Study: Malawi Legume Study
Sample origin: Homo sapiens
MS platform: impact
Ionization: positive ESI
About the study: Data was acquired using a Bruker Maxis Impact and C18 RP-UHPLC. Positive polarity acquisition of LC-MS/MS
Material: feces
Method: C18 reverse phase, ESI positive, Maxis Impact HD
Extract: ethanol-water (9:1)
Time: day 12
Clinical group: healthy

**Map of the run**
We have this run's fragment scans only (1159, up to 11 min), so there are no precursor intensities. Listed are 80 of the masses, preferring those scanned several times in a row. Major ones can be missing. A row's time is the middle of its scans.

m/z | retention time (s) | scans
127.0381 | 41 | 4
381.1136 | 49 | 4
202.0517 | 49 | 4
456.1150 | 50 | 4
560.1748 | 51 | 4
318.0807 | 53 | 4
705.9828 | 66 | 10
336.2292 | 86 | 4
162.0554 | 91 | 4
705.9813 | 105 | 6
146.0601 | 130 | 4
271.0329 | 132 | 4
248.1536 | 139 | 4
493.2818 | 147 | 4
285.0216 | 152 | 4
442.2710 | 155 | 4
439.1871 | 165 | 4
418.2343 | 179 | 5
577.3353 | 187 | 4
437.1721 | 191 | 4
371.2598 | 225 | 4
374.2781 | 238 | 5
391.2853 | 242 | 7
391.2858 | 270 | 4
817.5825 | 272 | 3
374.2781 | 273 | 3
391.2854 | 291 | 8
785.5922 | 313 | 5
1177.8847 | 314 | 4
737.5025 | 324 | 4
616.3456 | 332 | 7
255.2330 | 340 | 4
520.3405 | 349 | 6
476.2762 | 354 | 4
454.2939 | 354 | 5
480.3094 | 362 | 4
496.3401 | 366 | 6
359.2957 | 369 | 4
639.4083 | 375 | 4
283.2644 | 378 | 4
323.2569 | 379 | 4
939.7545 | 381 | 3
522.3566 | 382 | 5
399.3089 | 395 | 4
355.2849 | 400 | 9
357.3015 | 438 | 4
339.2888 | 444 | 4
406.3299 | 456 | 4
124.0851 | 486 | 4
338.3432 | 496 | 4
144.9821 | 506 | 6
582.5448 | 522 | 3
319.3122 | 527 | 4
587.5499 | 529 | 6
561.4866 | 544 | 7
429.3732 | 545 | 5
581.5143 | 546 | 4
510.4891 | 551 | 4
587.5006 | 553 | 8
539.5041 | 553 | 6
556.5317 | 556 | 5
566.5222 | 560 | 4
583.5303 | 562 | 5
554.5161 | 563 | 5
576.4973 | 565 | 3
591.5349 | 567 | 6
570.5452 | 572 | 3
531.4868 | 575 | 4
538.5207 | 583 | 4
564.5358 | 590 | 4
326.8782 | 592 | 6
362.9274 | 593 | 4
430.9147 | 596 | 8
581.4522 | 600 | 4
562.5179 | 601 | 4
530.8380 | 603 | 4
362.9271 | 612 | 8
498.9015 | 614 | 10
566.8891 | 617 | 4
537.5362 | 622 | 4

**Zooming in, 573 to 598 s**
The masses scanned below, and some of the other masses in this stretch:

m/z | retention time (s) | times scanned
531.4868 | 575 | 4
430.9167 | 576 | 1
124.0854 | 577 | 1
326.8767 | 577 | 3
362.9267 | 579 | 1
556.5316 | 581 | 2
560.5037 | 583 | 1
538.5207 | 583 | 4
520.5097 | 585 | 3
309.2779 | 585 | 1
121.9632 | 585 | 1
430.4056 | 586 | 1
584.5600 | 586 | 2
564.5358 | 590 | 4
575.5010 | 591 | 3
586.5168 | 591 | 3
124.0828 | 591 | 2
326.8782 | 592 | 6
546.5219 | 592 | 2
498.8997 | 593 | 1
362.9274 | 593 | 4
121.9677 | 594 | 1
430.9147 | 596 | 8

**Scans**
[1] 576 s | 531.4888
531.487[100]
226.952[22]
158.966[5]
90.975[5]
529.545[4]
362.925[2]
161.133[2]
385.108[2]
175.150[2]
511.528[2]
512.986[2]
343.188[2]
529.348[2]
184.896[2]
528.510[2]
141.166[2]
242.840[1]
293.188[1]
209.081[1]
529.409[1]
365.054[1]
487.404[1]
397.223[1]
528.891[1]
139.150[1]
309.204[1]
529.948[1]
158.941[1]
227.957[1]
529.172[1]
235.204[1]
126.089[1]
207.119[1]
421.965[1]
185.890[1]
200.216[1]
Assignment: Best ion formula, uncertain: C32H64N2NaO2+. Another ion of the same compound would help confirm this.

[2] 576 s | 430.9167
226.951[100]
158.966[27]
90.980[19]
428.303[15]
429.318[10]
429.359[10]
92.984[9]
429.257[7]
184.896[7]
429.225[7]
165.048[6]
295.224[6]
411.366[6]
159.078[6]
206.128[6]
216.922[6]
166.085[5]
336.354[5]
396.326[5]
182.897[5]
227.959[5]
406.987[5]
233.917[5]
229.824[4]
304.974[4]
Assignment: Likely salt cluster ion.

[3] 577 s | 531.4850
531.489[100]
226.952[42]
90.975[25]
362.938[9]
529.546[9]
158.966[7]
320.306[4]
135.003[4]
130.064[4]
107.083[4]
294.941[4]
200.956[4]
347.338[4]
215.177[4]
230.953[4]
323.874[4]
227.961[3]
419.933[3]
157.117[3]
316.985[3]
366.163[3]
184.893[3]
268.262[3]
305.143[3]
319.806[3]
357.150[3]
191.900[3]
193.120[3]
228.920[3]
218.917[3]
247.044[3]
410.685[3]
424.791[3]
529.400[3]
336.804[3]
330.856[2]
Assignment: Composition C32H64N2NaO2+; not identified further. Another ion of the same compound would help confirm this.

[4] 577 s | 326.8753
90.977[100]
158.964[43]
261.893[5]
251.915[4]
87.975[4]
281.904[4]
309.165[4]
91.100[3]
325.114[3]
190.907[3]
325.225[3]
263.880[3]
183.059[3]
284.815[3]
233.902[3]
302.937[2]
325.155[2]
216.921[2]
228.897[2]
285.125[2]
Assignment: Probably not a sample metabolite as such: salt cluster ion, C2H6O6Cl2Na4K+.

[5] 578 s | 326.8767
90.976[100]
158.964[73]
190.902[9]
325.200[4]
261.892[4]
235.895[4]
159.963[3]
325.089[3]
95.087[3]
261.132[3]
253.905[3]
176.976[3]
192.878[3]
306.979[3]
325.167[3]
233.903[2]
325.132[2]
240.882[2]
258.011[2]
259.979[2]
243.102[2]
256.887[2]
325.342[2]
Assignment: Probably not a sample metabolite as such: salt cluster ion, C2H6O6Cl2Na4K+.

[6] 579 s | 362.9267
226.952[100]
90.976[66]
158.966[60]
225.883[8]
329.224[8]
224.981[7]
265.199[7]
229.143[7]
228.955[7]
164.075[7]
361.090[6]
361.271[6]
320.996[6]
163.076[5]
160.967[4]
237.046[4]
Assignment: Likely salt cluster ion.

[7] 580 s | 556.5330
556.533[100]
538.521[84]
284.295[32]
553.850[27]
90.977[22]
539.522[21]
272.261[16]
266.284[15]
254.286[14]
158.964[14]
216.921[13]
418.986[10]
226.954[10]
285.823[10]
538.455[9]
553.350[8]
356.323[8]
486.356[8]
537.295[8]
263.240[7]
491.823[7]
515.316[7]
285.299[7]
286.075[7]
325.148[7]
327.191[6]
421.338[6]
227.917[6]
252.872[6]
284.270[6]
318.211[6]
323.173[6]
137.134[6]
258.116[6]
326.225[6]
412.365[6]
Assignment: Likely the lipid Cer 34:0;O3 (C34H69NO4, [M+H]+).
Peak formulas, by exact mass:
  m/z 137.134 C10H17+
  m/z 254.286 C17H36N+
  m/z 263.240 C18H31O+
  m/z 266.284 C18H36N+
  m/z 272.261 C16H34NO2+
  m/z 284.295 C18H38NO+
  m/z 538.521 C34H68NO3+ loss of H2O
  m/z 556.533 C34H70NO4+ (precursor)

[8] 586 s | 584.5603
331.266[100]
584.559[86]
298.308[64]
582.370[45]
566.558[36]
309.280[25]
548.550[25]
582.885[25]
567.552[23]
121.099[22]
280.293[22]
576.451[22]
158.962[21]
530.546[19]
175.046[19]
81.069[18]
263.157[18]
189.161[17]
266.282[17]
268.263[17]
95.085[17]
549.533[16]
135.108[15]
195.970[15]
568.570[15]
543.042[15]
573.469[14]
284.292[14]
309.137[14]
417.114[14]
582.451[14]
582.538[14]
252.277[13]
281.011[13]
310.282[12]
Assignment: Composition C36H74NO4+; not identified further. A better scan would help confirm this. Some main peaks are unassigned, so the spectrum may be mixed.

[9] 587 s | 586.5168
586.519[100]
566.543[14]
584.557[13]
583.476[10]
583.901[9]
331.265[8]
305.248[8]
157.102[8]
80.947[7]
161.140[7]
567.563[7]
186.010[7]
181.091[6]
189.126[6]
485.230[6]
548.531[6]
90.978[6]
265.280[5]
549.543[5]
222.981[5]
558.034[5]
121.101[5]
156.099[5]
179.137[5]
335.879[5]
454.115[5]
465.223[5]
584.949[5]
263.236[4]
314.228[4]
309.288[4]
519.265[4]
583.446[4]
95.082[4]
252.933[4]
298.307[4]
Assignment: Composition C36H69NNaO3+; not identified further. Another ion of the same compound would help confirm this.

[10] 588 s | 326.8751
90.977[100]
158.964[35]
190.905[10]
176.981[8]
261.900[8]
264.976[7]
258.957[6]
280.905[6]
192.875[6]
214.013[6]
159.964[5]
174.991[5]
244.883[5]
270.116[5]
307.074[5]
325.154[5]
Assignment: Likely inorganic or metal-containing ion.

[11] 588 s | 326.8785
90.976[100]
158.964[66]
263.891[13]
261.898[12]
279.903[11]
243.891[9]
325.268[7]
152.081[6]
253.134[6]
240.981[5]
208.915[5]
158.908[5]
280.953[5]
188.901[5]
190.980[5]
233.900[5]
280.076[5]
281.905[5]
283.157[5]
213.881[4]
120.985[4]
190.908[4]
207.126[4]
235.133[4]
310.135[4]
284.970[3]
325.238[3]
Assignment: Likely inorganic or metal-containing ion.

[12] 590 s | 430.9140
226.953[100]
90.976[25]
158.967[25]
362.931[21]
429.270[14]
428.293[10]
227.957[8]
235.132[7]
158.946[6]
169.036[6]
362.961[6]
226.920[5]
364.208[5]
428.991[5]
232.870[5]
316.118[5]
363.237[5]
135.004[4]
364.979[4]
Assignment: Likely salt cluster ion.

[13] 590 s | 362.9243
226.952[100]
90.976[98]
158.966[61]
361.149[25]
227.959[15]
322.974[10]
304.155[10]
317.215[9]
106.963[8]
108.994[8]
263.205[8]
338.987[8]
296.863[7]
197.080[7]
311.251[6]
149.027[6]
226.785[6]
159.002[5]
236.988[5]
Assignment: Likely salt cluster ion.

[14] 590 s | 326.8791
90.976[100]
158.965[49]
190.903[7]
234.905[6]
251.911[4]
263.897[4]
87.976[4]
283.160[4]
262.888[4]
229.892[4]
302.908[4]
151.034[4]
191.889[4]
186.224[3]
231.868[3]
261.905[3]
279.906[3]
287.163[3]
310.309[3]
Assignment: Likely inorganic or metal-containing ion.

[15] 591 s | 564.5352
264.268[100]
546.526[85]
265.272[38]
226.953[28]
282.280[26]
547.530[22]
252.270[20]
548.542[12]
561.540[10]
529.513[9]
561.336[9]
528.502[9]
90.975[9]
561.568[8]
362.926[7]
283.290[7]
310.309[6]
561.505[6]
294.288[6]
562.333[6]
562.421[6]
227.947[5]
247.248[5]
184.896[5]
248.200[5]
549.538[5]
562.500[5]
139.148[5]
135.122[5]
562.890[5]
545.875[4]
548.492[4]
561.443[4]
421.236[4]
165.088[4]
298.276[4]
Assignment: The fragments point to ceramide: Cer 18:1;O2/18:1, C36H69NO3, [M+H]+. Double-bond positions are not determined.
Peak formulas, by exact mass:
  m/z 139.148 C10H19+
  m/z 248.200 C16H26NO+
  m/z 252.270 C17H34N+
  m/z 264.268 C18H34N+
  m/z 282.280 C18H36NO+
  m/z 310.309 C20H40NO+
  m/z 546.526 C36H68NO2+ loss of H2O

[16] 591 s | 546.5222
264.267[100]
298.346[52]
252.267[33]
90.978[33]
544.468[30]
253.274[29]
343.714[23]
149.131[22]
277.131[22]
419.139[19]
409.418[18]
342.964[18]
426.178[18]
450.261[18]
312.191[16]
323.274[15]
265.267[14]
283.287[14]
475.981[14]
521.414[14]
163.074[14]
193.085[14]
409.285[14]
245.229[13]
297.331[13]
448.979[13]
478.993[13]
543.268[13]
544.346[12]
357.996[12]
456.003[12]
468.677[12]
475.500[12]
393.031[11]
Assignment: Best ion formula, uncertain: C36H68NO2+. Some main peaks are unassigned, so the spectrum may be mixed.

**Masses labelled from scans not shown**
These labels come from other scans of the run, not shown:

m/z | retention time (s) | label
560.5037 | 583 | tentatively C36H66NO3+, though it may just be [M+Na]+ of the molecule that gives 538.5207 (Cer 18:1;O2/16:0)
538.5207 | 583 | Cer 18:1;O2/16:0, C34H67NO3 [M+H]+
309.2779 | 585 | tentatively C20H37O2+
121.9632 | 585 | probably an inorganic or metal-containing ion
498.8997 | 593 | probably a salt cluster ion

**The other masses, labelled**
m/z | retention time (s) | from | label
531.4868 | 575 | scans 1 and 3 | tentatively C32H64N2NaO2+
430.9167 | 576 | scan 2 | probably a salt cluster ion
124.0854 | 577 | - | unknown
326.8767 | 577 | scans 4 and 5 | probably a salt cluster ion
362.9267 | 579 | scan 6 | probably a salt cluster ion
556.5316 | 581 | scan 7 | likely Cer 34:0;O3, C34H69NO4 [M+H]+
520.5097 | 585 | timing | probably [M+H-H2O]+ of the molecule that gives 538.5207 (Cer 18:1;O2/16:0)
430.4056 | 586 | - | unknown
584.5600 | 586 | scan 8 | probably C36H74NO4+ (the spectrum may be mixed)
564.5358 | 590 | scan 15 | Cer 18:1;O2/18:1, C36H69NO3 [M+H]+
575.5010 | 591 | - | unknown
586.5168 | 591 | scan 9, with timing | probably [M+Na]+ of the molecule that gives 564.5358 (Cer 18:1;O2/18:1)
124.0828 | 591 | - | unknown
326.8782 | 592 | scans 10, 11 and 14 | probably an inorganic or metal-containing ion
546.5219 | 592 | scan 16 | tentatively C36H68NO2+ (the spectrum may be mixed)
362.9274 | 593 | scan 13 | probably a salt cluster ion
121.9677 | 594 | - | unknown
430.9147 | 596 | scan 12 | probably a salt cluster ion

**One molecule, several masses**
- At 583 s, 2 masses probably come from one molecule, Cer 18:1;O2/16:0 (C34H67NO3): 538.5207 [M+H]+ and 520.5097 [M+H-H2O]+.
- At 590 s, 2 masses probably come from one molecule, Cer 18:1;O2/18:1 (C36H69NO3): 564.5358 [M+H]+ and 586.5168 [M+Na]+.